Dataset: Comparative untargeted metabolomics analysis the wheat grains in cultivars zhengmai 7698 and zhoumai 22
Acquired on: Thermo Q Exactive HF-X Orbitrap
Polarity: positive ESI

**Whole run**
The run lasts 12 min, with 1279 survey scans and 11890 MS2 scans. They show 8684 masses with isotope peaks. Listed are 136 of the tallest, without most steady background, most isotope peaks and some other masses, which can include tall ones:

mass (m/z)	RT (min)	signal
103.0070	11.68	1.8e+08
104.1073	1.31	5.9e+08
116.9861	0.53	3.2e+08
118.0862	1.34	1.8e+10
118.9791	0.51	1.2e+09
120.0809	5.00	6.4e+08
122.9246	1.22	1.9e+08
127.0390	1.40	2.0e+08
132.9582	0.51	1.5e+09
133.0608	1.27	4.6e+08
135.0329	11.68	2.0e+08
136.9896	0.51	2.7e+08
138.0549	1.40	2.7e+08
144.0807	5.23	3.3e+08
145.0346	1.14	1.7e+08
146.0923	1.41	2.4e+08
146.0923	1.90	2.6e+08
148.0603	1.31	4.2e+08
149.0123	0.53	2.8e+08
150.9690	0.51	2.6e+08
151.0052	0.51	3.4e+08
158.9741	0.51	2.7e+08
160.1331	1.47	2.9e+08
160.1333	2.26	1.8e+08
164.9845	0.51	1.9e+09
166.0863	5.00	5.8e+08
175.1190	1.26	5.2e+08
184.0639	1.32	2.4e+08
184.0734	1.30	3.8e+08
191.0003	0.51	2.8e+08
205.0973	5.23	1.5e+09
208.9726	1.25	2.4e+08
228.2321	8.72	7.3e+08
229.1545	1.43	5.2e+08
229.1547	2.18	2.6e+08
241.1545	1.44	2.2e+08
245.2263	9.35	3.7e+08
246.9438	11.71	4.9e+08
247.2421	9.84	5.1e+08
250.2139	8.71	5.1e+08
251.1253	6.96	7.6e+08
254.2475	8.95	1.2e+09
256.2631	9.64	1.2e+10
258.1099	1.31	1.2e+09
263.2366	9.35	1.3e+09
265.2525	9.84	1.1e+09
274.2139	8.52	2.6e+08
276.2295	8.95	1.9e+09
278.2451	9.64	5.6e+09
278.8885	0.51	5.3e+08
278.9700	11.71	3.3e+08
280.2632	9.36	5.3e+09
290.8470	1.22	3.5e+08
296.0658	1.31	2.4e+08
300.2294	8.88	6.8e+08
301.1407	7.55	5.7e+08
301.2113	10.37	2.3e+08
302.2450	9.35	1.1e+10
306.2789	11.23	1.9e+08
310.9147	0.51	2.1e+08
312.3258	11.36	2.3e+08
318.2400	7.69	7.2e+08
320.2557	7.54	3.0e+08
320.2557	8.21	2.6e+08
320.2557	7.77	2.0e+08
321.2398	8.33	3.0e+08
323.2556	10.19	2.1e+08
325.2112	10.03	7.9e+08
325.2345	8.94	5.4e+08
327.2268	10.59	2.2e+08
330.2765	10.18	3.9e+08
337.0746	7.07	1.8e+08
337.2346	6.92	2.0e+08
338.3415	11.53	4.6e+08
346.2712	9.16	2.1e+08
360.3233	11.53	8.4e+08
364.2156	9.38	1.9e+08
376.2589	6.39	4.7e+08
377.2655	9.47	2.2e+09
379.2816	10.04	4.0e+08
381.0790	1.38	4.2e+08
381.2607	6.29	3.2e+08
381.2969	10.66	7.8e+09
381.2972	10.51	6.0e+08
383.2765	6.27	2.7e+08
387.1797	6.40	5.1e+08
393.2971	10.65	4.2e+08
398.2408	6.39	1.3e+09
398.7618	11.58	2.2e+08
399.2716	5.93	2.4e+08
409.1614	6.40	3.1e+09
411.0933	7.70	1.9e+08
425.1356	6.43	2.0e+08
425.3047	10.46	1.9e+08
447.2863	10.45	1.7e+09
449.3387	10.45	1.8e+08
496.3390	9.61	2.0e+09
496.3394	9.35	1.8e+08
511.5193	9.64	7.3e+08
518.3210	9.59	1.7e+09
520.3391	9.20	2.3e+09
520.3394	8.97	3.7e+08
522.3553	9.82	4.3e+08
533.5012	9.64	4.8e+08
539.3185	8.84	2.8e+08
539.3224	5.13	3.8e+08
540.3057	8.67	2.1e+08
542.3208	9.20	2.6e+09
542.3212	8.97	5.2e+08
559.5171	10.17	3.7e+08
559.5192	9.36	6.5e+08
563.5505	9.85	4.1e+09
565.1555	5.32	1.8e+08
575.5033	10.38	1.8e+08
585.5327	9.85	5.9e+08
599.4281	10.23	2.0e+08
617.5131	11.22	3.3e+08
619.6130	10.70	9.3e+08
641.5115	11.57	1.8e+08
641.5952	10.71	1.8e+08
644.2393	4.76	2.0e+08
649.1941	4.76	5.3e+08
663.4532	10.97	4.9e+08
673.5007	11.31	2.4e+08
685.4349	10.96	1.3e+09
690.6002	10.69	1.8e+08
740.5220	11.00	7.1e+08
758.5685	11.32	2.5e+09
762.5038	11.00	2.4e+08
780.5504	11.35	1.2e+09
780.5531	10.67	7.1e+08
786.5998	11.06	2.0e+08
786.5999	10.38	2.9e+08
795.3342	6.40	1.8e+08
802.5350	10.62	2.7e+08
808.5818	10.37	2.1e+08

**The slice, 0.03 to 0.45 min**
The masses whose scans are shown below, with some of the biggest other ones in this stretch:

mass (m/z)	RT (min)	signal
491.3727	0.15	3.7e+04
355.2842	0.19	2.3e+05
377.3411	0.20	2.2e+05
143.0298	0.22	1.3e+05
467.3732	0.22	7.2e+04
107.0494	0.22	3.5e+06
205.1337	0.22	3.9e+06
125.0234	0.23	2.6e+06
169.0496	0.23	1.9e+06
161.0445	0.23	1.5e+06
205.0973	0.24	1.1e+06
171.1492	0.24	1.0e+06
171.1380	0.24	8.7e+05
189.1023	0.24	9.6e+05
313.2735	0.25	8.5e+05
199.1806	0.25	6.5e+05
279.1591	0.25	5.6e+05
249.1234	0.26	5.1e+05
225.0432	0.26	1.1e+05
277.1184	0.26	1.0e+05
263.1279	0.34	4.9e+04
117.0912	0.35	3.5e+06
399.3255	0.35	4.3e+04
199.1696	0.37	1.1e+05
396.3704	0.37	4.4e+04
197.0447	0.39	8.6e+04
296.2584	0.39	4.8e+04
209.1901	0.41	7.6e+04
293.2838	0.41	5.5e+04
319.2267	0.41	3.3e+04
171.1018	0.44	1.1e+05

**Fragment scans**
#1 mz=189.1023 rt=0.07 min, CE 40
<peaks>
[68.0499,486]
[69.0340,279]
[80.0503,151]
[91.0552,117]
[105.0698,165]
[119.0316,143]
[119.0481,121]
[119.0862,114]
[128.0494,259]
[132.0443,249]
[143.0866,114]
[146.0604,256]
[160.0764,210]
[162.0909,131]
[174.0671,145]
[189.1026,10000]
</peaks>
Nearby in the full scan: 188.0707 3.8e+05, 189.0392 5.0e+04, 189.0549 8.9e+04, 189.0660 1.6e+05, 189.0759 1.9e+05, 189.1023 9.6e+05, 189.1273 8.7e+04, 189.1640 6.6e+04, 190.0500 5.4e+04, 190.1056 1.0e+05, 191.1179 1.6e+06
Best ion formula, uncertain: C11H13N2O+. Confidence 0.83.
Peak assignments:
- 189.1026 = C11H13N2O+ (precursor)
- 162.0909 = C10H12NO+ loss of HCN
- 160.0764 = C10H10NO+ loss of CH3N
- 146.0604 = C9H8NO+ loss of C2H5N
- 132.0443 = C8H6NO+ loss of C3H7N
- 128.0494 = C9H6N+ loss of C2H7NO
- 119.0862 = C9H11+ loss of C2H2N2O
- 105.0698 = C8H9+ loss of C3H4N2O
- 91.0552 = C7H7+ loss of C4H6N2O
- 80.0503 = C5H6N+
- 69.0340 = C4H5O+
- 68.0499 = C4H6N+

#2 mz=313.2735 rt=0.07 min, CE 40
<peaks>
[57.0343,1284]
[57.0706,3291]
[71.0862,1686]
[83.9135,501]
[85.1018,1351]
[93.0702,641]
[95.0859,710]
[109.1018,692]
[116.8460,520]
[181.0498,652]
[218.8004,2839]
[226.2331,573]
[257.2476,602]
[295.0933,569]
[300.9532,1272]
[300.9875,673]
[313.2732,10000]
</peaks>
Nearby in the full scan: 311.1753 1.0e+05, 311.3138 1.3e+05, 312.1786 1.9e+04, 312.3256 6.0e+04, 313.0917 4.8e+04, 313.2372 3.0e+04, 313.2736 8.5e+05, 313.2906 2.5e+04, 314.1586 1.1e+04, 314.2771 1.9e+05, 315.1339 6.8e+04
Ion formula C19H37O3+; adduct and structure open. Confidence 0.96. Likely class: Glycerolipids.
Peak assignments:
- 313.2732 = C19H37O3+ (precursor)
- 257.2476 = C16H33O2+ loss of C3H4O
- 109.1018 = C8H13+
- 95.0859 = C7H11+
- 93.0702 = C7H9+
- 85.1018 = C6H13+
- 71.0862 = C5H11+
- 57.0706 = C4H9+
- 57.0343 = C3H5O+

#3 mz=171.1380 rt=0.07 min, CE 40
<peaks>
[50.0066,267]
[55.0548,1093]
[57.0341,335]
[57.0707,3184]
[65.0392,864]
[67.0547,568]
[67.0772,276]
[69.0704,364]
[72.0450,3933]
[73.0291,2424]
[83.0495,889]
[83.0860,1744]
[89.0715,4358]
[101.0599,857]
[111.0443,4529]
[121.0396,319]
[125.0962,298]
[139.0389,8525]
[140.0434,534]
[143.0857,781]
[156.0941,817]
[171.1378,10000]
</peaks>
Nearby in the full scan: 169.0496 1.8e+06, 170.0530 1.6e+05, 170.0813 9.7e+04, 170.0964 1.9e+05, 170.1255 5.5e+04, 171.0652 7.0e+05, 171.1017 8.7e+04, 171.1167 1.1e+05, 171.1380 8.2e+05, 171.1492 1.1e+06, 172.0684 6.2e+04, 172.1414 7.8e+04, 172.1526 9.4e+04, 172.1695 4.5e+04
Ion C10H19O2+, likely [M+H]+ of C10H18O2; structure open. The spectrum may be mixed.

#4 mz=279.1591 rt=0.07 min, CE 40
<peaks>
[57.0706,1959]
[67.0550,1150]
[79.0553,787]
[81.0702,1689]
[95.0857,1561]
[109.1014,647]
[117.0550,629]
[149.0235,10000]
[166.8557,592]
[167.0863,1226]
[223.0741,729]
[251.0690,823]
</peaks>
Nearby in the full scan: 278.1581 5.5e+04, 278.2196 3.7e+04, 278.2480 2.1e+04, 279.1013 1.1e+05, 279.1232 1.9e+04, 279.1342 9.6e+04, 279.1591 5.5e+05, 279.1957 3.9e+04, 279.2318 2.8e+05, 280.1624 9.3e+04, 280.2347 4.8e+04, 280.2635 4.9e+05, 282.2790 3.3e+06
Ion C16H23O4+, likely [M+H]+ of C16H22O4; structure open. Confidence 0.95. The spectrum may be mixed.
Peak assignments:
- 167.0863 = C13H11+
- 149.0235 = C8H5O3+
- 117.0550 = C5H9O3+
- 109.1014 = C8H13+
- 95.0857 = C7H11+
- 81.0702 = C6H9+
- 79.0553 = C6H7+
- 67.0550 = C5H7+
- 57.0706 = C4H9+

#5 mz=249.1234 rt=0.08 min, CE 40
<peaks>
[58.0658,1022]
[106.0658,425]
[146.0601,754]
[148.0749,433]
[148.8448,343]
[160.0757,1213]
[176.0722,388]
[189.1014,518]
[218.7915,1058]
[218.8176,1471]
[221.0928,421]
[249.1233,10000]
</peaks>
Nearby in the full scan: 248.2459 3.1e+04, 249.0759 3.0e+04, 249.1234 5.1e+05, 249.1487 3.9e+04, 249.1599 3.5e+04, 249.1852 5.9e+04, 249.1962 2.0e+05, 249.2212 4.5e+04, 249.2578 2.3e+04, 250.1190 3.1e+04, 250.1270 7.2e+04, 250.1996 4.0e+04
Best ion formula, uncertain: C13H17N2O3+. The spectrum may be mixed.

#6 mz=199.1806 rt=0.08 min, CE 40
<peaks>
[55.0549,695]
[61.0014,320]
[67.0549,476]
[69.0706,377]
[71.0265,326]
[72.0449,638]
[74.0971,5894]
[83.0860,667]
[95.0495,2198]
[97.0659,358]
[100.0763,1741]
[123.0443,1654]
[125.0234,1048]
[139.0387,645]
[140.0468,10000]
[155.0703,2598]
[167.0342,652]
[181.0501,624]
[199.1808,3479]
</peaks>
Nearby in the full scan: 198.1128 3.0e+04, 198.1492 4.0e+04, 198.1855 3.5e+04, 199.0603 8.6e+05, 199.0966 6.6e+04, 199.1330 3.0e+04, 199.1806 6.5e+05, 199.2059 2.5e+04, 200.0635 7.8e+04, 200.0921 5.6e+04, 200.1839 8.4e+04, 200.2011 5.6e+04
Ion C11H23N2O+, likely [M+H]+ of C11H22N2O; structure open. Some main peaks are unassigned, so the spectrum may be mixed. The spectrum may be mixed.

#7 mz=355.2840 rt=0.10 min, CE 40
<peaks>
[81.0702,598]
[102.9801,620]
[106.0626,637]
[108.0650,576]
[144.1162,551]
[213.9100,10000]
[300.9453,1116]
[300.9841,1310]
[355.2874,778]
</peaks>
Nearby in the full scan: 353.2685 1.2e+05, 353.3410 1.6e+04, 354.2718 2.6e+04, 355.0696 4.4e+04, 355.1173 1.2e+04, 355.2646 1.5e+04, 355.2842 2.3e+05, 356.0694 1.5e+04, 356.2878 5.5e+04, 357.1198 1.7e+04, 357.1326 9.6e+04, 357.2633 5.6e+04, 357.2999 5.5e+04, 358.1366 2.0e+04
Best ion formula, uncertain: C21H39O4+. This scan alone may not settle the call. Some main peaks are unassigned, so the spectrum may be mixed.

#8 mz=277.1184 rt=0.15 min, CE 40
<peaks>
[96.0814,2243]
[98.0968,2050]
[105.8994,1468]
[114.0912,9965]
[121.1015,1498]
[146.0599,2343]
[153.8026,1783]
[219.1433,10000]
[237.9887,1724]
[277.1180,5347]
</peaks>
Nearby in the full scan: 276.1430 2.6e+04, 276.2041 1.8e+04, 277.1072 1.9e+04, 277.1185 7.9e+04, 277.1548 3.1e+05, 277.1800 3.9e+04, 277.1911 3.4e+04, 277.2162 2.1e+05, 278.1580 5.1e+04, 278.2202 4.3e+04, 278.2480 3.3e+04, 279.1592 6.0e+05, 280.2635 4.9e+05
Best ion formula, uncertain: C14H17N2O4+. This scan alone may not settle the call. Confidence 0.71. The spectrum may be mixed.
Peak assignments:
- 277.1180 = C14H17N2O4+ (precursor)
- 146.0599 = C9H8NO+
- 121.1015 = C9H13+
- 114.0912 = C6H12NO+
- 98.0968 = C6H12N+
- 96.0814 = C6H10N+

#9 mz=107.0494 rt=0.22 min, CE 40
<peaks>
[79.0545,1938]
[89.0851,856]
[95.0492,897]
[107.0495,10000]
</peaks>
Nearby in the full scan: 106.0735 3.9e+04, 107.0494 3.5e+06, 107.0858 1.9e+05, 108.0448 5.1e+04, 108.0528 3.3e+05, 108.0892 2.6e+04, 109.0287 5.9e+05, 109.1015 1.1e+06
Ion formula C7H7O+; adduct and structure open. Confidence 0.92.
Peak assignments:
- 107.0495 = C7H7O+ (precursor)
- 79.0545 = C6H7+ loss of CO

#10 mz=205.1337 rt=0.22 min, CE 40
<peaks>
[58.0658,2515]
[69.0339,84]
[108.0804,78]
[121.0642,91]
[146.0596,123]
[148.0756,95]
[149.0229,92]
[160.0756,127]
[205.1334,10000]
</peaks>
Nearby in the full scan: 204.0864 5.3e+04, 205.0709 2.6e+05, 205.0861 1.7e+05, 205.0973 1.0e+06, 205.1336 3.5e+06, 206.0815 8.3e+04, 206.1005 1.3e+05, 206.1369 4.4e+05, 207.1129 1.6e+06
Ion C12H17N2O+, likely [M+H]+ of C12H16N2O; structure open. Confidence 0.90.
Ranked candidates for C12H16N2O [M+H]+:
- N-Methylcytisine, CN1CC2CC(C1)c1cccc(=O)n1C2 0.48
- other 0.52
Peak assignments:
- 205.1334 = C12H17N2O+ (precursor)
- 160.0756 = C10H10NO+ loss of C2H7N
- 146.0596 = C9H8NO+ loss of C3H9N
- 58.0658 = C3H8N+

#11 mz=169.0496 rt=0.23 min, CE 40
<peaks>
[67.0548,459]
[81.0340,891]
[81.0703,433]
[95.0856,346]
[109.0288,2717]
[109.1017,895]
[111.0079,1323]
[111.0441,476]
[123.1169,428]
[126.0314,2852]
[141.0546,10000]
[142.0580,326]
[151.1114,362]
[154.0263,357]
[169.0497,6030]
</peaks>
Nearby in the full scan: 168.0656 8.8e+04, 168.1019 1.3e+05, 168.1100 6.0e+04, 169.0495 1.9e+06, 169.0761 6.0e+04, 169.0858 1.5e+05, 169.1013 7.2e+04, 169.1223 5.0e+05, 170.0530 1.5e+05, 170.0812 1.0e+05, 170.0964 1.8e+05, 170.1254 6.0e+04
Ion C8H9O4+, likely [M+H]+ of C8H8O4; structure open. Confidence 0.82.
Peak assignments:
- 169.0497 = C8H9O4+ (precursor)
- 141.0546 = C7H9O3+ loss of CO
- 126.0314 = C6H6O3+•
- 111.0441 = C6H7O2+ loss of C2H2O2
- 111.0079 = C5H3O3+ loss of C3H6O
- 109.0288 = C6H5O2+ loss of C2H4O2
- 81.0703 = C6H9+ loss of C2O4
- 81.0340 = C5H5O+ loss of C3H4O3
- 67.0548 = C5H7+

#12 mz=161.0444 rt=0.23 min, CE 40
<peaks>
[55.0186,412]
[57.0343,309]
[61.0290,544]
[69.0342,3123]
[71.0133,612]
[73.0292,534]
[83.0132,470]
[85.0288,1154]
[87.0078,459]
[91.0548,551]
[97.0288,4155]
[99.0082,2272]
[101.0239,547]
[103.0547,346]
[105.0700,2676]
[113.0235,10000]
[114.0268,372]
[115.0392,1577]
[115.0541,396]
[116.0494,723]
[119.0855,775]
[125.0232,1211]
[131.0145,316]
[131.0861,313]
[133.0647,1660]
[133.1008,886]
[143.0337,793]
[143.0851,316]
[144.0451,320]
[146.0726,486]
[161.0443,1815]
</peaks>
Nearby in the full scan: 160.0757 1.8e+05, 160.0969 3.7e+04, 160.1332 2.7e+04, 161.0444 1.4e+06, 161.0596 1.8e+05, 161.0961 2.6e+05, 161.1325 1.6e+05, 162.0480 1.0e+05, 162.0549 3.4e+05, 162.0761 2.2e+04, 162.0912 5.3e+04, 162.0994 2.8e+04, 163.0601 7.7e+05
Ion formula C6H9O5+; adduct and structure open. Confidence 1.00.
Ranked candidates:
- Glucono-1,5-lactone, O=C1OC(CO)C(O)C(O)C1O as [M+H-H2O]+ 0.23
- ribo-Hexos-3-ulose, O=CC(O)C(=O)C(O)C(O)CO as [M+H-H2O]+ 0.11
- 3-dehydrolevoglucosan, O=C1C(O)C2COC(O2)C1O as [M+H]+ 0.09
- Gluconic acid, O=C(O)C(O)C(O)C(O)C(O)CO as [M+H-2H2O]+ 0.05
- other 0.52
Peak assignments:
- 161.0443 = C6H9O5+ (precursor)
- 143.0337 = C6H7O4+ loss of H2O
- 125.0232 = C6H5O3+ loss of 2 H2O
- 115.0392 = C5H7O3+ loss of CH2O2
- 113.0235 = C5H5O3+ loss of CH4O2
- 101.0239 = C4H5O3+ loss of C2H4O2
- 99.0082 = C4H3O3+ loss of C2H6O2
- 97.0288 = C5H5O2+ loss of CH2O2 + H2O
- 87.0078 = C3H3O3+ loss of C3H6O2
- 85.0288 = C4H5O2+ loss of C2H4O3
- 83.0132 = C4H3O2+ loss of C2H6O3
- 73.0292 = C3H5O2+ loss of C3H4O3
- 71.0133 = C3H3O2+ loss of C3H6O3
- 69.0342 = C4H5O+ loss of C2H4O4
- 61.0290 = C2H5O2+
- 55.0186 = C3H3O+

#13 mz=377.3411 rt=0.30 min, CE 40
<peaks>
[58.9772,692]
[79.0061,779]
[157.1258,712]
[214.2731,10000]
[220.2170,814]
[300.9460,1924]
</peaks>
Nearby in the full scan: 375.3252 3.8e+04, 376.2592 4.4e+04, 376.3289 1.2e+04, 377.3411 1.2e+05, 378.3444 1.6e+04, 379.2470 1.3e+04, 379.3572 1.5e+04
Best ion formula, uncertain: C25H45O2+. This scan alone may not settle the call. Some main peaks are unassigned, so the spectrum may be mixed.

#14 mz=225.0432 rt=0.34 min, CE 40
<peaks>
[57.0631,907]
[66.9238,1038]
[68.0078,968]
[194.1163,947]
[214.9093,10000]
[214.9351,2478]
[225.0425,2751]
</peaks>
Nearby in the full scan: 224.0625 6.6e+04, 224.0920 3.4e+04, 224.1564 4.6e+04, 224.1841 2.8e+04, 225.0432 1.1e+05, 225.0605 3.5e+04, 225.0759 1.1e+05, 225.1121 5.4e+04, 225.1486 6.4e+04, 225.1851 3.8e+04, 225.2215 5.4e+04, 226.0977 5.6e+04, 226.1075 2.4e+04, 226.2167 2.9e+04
Reads as inorganic or metal-containing ion. Confidence 0.65. The spectrum may be mixed.

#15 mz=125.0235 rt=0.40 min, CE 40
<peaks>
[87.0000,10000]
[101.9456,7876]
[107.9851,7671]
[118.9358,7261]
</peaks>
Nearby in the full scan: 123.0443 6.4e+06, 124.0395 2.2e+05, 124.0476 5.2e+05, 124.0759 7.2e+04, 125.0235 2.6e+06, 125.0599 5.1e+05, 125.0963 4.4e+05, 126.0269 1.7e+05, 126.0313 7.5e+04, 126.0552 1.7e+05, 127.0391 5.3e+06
Reads as inorganic or metal-containing ion. Confidence 0.65.

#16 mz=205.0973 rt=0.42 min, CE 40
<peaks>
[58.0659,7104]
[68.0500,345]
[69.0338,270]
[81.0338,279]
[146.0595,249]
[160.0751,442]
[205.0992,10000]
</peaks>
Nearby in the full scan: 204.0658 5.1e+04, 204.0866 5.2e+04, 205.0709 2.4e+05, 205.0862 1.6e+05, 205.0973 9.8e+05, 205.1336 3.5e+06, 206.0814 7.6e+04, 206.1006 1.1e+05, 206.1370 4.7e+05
Ion formula C11H13N2O2+; adduct and structure open. Confidence 0.95.
Peak assignments:
- 205.0992 = C11H13N2O2+ (precursor)
- 68.0500 = C4H6N+
- 58.0659 = C3H8N+

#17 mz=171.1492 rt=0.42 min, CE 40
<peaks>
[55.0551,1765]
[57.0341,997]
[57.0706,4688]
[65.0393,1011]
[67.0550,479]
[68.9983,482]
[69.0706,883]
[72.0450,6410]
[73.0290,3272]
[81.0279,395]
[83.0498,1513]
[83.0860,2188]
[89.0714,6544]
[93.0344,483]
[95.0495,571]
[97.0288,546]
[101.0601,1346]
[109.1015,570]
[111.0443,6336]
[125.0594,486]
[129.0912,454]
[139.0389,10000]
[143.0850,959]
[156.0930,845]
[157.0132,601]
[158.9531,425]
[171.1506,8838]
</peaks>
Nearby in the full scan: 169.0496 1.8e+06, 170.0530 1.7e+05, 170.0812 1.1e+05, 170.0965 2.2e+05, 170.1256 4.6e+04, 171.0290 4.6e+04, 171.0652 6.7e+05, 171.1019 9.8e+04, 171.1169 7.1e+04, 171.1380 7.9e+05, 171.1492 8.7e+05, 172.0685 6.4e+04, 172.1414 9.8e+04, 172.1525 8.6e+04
Best ion formula, uncertain: C9H19N2O+. Confidence 0.81. The spectrum may be mixed.
Peak assignments:
- 171.1506 = C9H19N2O+ (precursor)
- 109.1015 = C8H13+ loss of CH6N2O
- 93.0344 = C6H5O+
- 89.0714 = C3H9N2O+ loss of C6H10
- 83.0860 = C6H11+ loss of C3H8N2O
- 83.0498 = C5H7O+ loss of C4H12N2
- 72.0450 = C3H6NO+ loss of C6H13N
- 69.0706 = C5H9+
- 67.0550 = C5H7+
- 65.0393 = C5H5+
- 57.0706 = C4H9+
- 57.0341 = C3H5O+
- 55.0551 = C4H7+

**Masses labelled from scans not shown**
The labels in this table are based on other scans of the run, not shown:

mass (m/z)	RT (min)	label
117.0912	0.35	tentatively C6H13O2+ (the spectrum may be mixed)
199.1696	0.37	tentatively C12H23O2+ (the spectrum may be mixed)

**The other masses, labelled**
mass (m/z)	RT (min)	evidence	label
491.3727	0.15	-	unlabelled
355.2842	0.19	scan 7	tentatively C21H39O4+ (the spectrum may be mixed)
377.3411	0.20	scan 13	tentatively C25H45O2+ (the spectrum may be mixed)
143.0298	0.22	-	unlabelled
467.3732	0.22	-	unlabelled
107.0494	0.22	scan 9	C7H7O+
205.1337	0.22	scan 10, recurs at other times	probably C12H16N2O [M+H]+ (perhaps background, or a peak's tail)
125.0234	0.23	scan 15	probably an inorganic or metal-containing ion
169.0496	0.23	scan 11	probably C8H8O4 [M+H]+
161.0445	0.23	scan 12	C6H9O5+
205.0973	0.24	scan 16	C11H13N2O2+
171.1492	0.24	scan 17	tentatively C9H19N2O+ (the spectrum may be mixed)
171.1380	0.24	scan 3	probably C10H18O2 [M+H]+ (the spectrum may be mixed)
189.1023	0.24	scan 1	tentatively C11H13N2O+
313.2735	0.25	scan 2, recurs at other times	C19H37O3+ (perhaps background, or a peak's tail)
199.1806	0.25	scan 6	probably C11H22N2O [M+H]+ (the spectrum may be mixed)
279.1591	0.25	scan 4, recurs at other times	probably C16H22O4 [M+H]+ (the spectrum may be mixed) (perhaps background, or a peak's tail)
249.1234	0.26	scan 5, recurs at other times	tentatively C13H17N2O3+ (the spectrum may be mixed) (perhaps background, or a peak's tail)
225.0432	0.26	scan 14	probably an inorganic or metal-containing ion
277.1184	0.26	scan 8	tentatively C14H17N2O4+ (the spectrum may be mixed)
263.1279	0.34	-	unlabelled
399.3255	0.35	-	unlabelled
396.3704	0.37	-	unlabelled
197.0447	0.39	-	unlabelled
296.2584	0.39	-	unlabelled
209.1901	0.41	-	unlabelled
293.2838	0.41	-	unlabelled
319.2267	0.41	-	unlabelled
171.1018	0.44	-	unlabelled